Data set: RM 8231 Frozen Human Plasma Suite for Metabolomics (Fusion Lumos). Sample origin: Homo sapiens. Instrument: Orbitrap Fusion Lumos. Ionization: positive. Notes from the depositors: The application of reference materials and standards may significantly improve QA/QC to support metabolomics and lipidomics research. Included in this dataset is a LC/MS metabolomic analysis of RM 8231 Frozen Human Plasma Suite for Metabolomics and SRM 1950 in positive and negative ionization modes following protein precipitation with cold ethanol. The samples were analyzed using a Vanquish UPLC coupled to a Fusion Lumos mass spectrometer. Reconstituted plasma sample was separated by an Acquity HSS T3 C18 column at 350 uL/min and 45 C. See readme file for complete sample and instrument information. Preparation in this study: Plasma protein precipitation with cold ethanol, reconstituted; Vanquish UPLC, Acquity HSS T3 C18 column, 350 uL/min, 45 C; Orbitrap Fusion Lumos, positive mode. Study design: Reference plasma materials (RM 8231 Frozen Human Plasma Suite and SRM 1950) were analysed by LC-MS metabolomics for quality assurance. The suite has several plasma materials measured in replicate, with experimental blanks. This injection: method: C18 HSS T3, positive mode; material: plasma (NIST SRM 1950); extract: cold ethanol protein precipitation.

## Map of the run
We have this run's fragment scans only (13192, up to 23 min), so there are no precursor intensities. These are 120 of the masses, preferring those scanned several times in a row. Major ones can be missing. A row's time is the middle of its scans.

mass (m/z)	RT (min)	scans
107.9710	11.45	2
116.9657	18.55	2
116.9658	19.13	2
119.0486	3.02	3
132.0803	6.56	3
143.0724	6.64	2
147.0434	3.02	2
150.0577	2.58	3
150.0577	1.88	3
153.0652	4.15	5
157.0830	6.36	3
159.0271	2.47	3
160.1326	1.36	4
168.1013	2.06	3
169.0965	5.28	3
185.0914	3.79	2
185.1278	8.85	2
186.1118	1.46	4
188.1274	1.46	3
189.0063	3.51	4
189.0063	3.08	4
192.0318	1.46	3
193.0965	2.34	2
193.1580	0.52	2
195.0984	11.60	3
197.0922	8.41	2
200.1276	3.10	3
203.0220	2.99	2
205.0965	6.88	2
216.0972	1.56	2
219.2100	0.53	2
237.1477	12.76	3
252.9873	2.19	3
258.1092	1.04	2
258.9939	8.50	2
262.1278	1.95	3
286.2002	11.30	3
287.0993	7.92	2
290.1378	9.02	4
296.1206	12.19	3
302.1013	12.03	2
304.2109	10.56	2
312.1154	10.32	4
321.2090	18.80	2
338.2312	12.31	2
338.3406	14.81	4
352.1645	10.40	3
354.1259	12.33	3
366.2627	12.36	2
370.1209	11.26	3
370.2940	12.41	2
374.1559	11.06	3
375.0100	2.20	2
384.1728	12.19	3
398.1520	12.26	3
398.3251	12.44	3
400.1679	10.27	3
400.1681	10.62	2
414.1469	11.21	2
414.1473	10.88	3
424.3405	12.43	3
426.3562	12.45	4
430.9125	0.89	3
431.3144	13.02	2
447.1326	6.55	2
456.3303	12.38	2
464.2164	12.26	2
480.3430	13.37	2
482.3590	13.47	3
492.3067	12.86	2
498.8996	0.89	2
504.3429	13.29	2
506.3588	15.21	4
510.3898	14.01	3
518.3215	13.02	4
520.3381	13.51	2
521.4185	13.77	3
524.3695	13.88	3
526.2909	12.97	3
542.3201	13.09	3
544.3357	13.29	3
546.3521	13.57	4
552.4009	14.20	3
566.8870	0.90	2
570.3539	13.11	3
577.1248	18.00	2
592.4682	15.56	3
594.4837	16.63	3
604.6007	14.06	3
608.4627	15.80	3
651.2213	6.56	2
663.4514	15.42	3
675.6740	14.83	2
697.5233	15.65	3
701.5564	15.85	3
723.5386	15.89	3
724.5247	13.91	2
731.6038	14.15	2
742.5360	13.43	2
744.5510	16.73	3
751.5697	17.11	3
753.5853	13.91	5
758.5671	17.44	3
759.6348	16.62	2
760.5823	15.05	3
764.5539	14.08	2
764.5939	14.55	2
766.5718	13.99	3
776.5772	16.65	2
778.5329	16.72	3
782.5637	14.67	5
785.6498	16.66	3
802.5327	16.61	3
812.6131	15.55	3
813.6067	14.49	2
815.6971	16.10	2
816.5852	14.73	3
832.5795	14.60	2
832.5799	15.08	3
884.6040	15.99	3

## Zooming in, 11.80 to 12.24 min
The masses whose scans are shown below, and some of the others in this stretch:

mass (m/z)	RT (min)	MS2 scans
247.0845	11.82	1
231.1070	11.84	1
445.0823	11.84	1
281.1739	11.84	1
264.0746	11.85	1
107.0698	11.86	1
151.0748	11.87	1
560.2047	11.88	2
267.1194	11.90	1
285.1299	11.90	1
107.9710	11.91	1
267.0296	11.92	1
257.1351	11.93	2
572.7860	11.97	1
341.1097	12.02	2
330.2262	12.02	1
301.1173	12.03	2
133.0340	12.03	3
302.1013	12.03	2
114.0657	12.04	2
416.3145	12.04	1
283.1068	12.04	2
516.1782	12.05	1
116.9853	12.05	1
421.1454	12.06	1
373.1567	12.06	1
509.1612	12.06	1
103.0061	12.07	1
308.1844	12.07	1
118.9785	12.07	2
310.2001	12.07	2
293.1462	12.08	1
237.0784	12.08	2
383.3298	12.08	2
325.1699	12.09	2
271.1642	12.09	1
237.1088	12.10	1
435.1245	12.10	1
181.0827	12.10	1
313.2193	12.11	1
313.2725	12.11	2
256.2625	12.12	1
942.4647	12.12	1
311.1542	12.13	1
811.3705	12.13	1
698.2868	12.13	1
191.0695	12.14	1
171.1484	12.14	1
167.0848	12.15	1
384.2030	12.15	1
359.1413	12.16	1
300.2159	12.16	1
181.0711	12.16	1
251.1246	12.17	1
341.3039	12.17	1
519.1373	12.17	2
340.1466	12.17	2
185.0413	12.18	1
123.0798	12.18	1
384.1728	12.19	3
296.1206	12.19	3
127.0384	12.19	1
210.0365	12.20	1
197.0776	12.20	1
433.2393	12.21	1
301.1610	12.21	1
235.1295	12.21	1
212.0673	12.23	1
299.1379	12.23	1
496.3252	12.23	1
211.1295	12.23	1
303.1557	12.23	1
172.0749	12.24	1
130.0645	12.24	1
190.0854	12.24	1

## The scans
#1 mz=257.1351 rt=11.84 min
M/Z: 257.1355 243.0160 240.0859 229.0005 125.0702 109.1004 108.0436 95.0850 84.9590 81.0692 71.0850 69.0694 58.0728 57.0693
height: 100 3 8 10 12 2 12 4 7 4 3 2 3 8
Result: Small ions: 125.0702 C6H9N2O+, 108.0436 C6H6NO+, 95.0850 C7H11+, 81.0692 C6H9+, 71.0850 C5H11+, 69.0694 C5H9+, 57.0693 C4H9+.

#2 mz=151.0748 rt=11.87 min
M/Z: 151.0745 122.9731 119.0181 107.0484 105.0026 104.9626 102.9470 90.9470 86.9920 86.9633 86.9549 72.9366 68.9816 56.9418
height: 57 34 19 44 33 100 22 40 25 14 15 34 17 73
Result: Best ion formula, uncertain: C9H11O2+. The call may need more than this one scan. Some main peaks are unassigned, so the spectrum may be mixed.

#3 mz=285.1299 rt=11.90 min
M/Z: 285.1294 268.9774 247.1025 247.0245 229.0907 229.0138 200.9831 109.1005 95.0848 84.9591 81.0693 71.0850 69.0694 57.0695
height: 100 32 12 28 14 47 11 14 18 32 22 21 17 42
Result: Small ions: 109.1005 C8H13+, 95.0848 C7H11+, 81.0693 C6H9+, 71.0850 C5H11+, 69.0694 C5H9+, 57.0695 C4H9+.

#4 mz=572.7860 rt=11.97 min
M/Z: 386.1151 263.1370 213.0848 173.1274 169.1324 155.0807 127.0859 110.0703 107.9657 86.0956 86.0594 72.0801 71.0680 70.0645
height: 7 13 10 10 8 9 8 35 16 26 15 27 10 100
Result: Small ions: 173.1274 C8H17N2O2+, 169.1324 C9H17N2O+, 155.0807 C7H11N2O2+, 127.0859 C6H11N2O+, 110.0703 C5H8N3+, 86.0956 C5H12N+, 86.0594 C4H8NO+, 72.0801 C4H10N+, 70.0645 C4H8N+. Commonly read as 110.0703 (histidine immonium), 86.0956 (leucine or isoleucine immonium), 70.0645 (proline immonium), though other structures fit.

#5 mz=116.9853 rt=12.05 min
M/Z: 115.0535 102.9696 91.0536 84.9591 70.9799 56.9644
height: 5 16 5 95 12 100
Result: Likely inorganic or metal-containing ion.

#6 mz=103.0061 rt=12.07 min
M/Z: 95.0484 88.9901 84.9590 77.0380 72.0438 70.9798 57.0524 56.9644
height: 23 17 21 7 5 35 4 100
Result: Likely inorganic or metal-containing ion.

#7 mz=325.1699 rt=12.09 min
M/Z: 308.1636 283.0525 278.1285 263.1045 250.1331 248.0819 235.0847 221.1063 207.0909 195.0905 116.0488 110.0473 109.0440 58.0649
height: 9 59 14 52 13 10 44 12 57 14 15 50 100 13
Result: Tentatively Citalopram, CN(C)CCCC1(c2ccc(F)cc2)OCc2cc(C#N)ccc21 (C20H21FN2O, [M+H]+).
Structure candidates for C20H21FN2O [M+H]+, most likely first:
65% Citalopram, CN(C)CCCC1(c2ccc(F)cc2)OCc2cc(C#N)ccc21
35% other
Fragment ions:
58.0649: C3H8N+
109.0440: C7H6F+
110.0473: C5H6N2O+•
116.0488: C8H6N+
195.0905: C13H11N2+
235.0847: C15H11N2O+
250.1331: C18H18O+•

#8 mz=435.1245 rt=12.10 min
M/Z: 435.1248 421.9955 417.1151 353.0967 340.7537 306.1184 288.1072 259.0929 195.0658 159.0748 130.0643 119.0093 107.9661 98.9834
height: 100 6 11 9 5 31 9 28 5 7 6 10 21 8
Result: Best ion formula, uncertain: C19H24NaO10+. A better scan would help confirm this.

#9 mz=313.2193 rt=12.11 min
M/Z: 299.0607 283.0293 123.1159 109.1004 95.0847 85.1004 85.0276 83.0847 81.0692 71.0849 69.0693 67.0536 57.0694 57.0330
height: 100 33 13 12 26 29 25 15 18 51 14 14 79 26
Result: Best ion formula, uncertain: C17H30NO4+. What was isolated is the M+1 isotope of that ion.

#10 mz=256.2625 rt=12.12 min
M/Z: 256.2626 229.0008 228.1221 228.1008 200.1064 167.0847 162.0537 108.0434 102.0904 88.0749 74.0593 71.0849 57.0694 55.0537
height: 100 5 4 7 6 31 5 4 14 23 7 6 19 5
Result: The ion is C16H34NO+.
Fragment ions:
55.0537: C4H7+
57.0694: C4H9+
71.0849: C5H11+
74.0593: C3H8NO+
88.0749: C4H10NO+
102.0904: C5H12NO+
256.2626: precursor

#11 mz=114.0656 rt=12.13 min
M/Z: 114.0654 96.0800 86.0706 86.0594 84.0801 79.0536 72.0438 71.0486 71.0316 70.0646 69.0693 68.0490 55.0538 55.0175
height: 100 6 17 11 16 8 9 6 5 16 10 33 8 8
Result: The ion is C4H8N3O+. Possibly formed in the source.

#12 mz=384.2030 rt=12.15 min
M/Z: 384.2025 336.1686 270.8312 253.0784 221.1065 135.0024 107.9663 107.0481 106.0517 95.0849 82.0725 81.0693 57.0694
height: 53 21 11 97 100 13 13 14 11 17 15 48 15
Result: Small ions: 107.0481 C7H7O+, 95.0849 C7H11+, 81.0693 C6H9+, 57.0694 C4H9+.

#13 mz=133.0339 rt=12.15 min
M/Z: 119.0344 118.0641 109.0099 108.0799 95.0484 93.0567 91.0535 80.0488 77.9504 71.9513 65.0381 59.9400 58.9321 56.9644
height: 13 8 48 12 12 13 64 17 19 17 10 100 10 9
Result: Likely magnesium adduct ion: MgC3H9O4+. A better scan would help confirm this.

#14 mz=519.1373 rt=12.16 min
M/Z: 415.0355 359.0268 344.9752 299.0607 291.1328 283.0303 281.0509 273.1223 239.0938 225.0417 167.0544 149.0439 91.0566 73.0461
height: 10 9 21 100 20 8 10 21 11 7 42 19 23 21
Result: Likely siloxane background ion.

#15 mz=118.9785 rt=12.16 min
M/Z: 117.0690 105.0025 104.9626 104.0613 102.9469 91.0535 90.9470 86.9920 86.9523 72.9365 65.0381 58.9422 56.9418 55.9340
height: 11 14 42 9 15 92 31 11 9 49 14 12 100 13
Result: Likely iron adduct ion: FeC2H7O2+.

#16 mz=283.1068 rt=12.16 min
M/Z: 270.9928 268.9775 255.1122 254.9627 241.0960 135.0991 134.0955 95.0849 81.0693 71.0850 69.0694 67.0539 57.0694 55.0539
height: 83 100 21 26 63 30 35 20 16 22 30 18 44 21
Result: The ion is C16H15N2O3+. A better scan would help confirm this.

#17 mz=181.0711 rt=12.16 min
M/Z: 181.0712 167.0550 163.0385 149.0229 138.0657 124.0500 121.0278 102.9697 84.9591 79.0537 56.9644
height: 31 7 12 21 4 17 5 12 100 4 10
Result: Best ion formula, uncertain: C7H9N4O2+. A better scan would help confirm this. Some main peaks are unassigned, so the spectrum may be mixed.

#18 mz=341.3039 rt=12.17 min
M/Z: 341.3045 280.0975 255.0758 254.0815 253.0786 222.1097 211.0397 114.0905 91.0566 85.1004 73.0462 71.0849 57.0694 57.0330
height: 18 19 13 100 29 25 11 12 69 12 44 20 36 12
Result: The ion is C21H41O3+. A better scan would help confirm this. Some main peaks are unassigned, so the spectrum may be mixed.

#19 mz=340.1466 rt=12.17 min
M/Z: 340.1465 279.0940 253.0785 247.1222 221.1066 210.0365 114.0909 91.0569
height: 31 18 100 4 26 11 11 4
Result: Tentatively Quetiapine Hydroxy Impurity, OCCN1CCN(C2=Nc3ccccc3Sc3ccccc32)CC1 (C19H21N3OS, [M+H]+). Likely class: Benzothiazepines.
Structure candidates for C19H21N3OS [M+H]+, most likely first:
70% Quetiapine Hydroxy Impurity, OCCN1CCN(C2=Nc3ccccc3Sc3ccccc32)CC1
3% [CH2-][S+]1C2=C(C=C=C2)C(N2CCN(CCO)CC2)=Nc2ccccc21 (in silico)
27% other
Fragment ions:
91.0569: C4H11S+
114.0909: C6H12NO+
210.0365: C13H8NS+
221.1066: C15H13N2+
247.1222: C17H15N2+
253.0785: C15H13N2S+
279.0940: C17H15N2S+
340.1465: precursor

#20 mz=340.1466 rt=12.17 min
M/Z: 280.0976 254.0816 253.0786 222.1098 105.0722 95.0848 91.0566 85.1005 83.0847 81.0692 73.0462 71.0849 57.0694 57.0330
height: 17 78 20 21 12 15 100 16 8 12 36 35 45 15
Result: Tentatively Quetiapine Hydroxy Impurity, OCCN1CCN(C2=Nc3ccccc3Sc3ccccc32)CC1 (C19H21N3OS, [M+H]+). A better scan would help confirm this.
Structure candidates for C19H21N3OS [M+H]+, most likely first:
64% Quetiapine Hydroxy Impurity, OCCN1CCN(C2=Nc3ccccc3Sc3ccccc32)CC1
3% [CH2-][S+]1C2=C(C=C=C2)C(N2CCN(CCO)CC2)=Nc2ccccc21 (in silico)
33% other
Fragment ions:
57.0330: C3H5O+
57.0694: C4H9+
71.0849: C5H11+
81.0692: C6H9+
83.0847: C6H11+
85.1005: C6H13+
91.0566: C4H11S+
95.0848: C7H11+
105.0722: C5H13S+
253.0786: C15H13N2S+

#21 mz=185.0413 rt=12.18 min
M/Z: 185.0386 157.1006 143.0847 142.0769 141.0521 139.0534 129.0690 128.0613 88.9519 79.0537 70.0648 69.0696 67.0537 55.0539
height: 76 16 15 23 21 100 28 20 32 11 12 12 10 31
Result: Losses from the precursor: CO2 to 141.0521. Small ions: 55.0539 C4H7+.

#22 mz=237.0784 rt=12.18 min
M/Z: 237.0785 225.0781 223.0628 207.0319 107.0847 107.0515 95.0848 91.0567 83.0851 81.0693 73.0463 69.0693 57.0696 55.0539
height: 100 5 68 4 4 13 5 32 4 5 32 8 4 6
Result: Likely siloxane background ion.

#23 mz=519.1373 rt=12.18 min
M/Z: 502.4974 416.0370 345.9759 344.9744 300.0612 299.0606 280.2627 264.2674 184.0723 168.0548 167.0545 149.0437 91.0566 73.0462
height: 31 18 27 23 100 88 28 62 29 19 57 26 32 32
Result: Likely siloxane background ion. A better scan would help confirm this.

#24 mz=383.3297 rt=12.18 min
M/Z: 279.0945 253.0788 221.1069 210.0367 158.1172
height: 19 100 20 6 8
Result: The ion is C27H43O+. A better scan would help confirm this. Some main peaks are unassigned, so the spectrum may be mixed.

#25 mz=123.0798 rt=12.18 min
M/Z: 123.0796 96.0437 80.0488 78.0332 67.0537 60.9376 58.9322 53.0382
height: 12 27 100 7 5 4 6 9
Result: The ion is C8H11O+. A better scan would help confirm this.

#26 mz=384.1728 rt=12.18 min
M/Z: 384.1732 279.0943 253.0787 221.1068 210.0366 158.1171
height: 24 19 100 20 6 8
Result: [M+H]+ of C21H25N3O2S: Quetiapine, OCCOCCN1CCN(C2=Nc3ccccc3Sc3ccccc32)CC1.

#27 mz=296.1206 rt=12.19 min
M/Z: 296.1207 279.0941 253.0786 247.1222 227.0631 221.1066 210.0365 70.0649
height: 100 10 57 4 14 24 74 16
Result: Likely c1ccc2c(c1)N=C(N1CCNCC1)c1ccccc1S2 (C17H17N3S, [M+H]+).
Structure candidates for C17H17N3S [M+H]+, most likely first:
73% c1ccc2c(c1)N=C(N1CCNCC1)c1ccccc1S2
27% other
Fragment ions:
70.0649: C4H8N+
210.0365: C13H8NS+ (piece *C1=Nc2ccccc2Sc2ccccc21)
221.1066: C15H13N2+
227.0631: C13H11N2S+
247.1222: C17H15N2+
253.0786: C15H13N2S+
296.1207: precursor

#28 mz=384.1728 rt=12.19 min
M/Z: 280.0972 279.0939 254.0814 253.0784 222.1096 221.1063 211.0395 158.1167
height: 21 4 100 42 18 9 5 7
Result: Likely Quetiapine, OCCOCCN1CCN(C2=Nc3ccccc3Sc3ccccc32)CC1 (C21H25N3O2S, [M+H]+). Some main peaks are unassigned, so the spectrum may be mixed.

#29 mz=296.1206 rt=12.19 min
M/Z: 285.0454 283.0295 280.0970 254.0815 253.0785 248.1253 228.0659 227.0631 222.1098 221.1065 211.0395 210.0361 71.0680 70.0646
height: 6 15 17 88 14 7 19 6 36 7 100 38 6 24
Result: The ion is C17H18N3S+. Some main peaks are unassigned, so the spectrum may be mixed.

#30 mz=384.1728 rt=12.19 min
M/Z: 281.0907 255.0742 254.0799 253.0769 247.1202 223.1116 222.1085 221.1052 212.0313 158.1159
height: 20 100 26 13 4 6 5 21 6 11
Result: The ion is C21H26N3O2S+. Some main peaks are unassigned, so the spectrum may be mixed.

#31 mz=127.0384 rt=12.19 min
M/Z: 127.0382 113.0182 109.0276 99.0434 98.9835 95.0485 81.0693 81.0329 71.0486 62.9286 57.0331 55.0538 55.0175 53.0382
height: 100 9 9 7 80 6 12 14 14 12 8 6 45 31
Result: The ion is C6H7O3+.
Fragment ions:
53.0382: C4H5+
55.0175: C3H3O+
55.0538: C4H7+
57.0331: C3H5O+
71.0486: C4H7O+
81.0329: C5H5O+
99.0434: C5H7O2+
109.0276: C6H5O2+
127.0382: precursor

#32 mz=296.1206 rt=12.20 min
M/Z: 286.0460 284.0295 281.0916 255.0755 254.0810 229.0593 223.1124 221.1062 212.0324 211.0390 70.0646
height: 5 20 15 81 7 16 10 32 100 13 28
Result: The ion is C17H18N3S+. Some main peaks are unassigned, so the spectrum may be mixed.

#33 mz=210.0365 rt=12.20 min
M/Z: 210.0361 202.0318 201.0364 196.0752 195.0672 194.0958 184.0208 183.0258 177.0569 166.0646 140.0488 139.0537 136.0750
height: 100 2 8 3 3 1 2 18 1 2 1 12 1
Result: Best ion formula, uncertain: C13H8NS+. Possibly formed in the source.
Fragment ions:
139.0537: C11H7+
140.0488: C10H6N+
166.0646: C12H8N+
183.0258: C12H7S+
184.0208: C11H6NS+
210.0361: precursor

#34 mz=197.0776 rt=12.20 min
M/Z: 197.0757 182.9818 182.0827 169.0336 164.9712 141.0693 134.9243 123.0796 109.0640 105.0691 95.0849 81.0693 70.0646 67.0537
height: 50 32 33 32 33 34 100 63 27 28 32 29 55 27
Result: Small ions: 95.0849 C7H11+, 81.0693 C6H9+, 67.0537 C5H7+.

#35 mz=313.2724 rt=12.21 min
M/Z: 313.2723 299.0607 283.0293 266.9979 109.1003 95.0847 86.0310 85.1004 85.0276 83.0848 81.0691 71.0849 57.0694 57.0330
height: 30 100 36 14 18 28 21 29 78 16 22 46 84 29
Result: The ion is C19H37O3+.
Fragment ions:
57.0330: C3H5O+
57.0694: C4H9+
71.0849: C5H11+
81.0691: C6H9+
83.0848: C6H11+
85.0276: C4H5O2+
85.1004: C6H13+
95.0847: C7H11+
109.1003: C8H13+
313.2723: precursor

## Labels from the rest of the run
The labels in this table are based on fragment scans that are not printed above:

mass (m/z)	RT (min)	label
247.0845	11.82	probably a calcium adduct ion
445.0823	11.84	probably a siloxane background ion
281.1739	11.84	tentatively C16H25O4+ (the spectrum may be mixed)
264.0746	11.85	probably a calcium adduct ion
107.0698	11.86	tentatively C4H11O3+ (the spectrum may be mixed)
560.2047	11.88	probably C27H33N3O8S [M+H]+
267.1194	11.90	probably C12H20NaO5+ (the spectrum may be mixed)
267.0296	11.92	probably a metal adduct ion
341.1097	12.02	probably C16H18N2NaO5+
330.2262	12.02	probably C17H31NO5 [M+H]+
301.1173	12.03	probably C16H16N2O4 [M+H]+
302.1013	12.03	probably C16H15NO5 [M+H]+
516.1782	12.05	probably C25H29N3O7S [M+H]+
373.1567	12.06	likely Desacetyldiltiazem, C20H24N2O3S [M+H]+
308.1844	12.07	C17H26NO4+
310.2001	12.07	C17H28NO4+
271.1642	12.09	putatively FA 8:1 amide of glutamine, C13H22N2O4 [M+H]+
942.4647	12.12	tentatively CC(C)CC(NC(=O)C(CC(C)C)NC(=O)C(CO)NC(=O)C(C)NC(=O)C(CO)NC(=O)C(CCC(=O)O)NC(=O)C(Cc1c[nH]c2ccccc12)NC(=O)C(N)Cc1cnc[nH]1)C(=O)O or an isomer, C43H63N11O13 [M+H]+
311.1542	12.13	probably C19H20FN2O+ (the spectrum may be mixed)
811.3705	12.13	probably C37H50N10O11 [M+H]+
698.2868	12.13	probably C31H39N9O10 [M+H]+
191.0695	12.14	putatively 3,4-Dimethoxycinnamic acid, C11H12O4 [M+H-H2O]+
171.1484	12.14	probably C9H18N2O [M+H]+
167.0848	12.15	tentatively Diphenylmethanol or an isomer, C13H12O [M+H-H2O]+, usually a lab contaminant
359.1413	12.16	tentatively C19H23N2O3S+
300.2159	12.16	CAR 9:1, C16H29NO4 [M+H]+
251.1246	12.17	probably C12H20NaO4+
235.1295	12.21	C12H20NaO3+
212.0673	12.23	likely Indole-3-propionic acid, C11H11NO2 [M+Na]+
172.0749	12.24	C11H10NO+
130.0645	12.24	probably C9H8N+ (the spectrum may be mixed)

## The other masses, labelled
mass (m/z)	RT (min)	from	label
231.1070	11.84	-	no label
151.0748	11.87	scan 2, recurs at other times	tentatively C9H11O2+ (the spectrum may be mixed) (perhaps background, or a peak's tail)
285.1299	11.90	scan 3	no label
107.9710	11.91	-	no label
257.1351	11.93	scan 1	no label
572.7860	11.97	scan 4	no label
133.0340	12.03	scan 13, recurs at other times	probably a magnesium adduct ion (perhaps background, or a peak's tail)
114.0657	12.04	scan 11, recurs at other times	probably C4H8N3O+ (perhaps background, or a peak's tail)
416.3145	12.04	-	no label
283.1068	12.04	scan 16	probably C16H15N2O3+
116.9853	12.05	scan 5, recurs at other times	probably an inorganic or metal-containing ion (perhaps background, or a peak's tail)
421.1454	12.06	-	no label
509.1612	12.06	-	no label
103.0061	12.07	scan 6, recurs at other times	probably an inorganic or metal-containing ion (perhaps background, or a peak's tail)
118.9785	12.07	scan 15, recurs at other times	probably an iron adduct ion (perhaps background, or a peak's tail)
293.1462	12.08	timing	probably [M+Na]+ of the molecule that gives 271.1642 (putatively FA 8:1 amide of glutamine)
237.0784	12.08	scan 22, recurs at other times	probably a siloxane background ion (perhaps background, or a peak's tail)
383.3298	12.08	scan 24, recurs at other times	probably C27H43O+ (the spectrum may be mixed) (perhaps background, or a peak's tail)
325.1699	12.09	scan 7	tentatively Citalopram, C20H21FN2O [M+H]+
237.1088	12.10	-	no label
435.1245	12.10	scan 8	tentatively C19H24NaO10+
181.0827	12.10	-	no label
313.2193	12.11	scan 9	perhaps an isotope peak of C17H30NO4+
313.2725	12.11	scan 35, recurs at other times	C19H37O3+ (perhaps background, or a peak's tail)
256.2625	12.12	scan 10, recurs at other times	C16H34NO+ (perhaps background, or a peak's tail)
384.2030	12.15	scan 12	no label
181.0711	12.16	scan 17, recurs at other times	tentatively C7H9N4O2+ (the spectrum may be mixed) (perhaps background, or a peak's tail)
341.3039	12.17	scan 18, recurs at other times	probably C21H41O3+ (the spectrum may be mixed) (perhaps background, or a peak's tail)
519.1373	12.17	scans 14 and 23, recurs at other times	probably a siloxane background ion (perhaps background, or a peak's tail)
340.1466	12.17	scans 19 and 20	tentatively Quetiapine Hydroxy Impurity, C19H21N3OS [M+H]+
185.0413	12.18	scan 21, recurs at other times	no label (perhaps background, or a peak's tail)
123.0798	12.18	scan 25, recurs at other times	probably C8H11O+ (perhaps background, or a peak's tail)
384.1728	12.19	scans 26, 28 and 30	likely Quetiapine, C21H25N3O2S [M+H]+
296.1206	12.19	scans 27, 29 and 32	likely c1ccc2c(c1)N=C(N1CCNCC1)c1ccccc1S2, C17H17N3S [M+H]+
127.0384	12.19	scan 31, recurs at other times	C6H7O3+ (perhaps background, or a peak's tail)
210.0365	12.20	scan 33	tentatively C13H8NS+
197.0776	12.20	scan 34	no label
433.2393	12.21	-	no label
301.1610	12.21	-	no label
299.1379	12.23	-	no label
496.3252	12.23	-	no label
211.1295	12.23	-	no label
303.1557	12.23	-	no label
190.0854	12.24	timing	probably [M+H]+ of the molecule that gives 212.0673 (likely Indole-3-propionic acid)

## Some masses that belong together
- At 12.09 min, 2 masses probably come from one molecule, putatively FA 8:1 amide of glutamine (C13H22N2O4): 271.1642 [M+H]+ and 293.1462 [M+Na]+.
- At 12.23 min, 2 masses probably come from one molecule, likely Indole-3-propionic acid (C11H11NO2): 212.0673 [M+Na]+ and 190.0854 [M+H]+.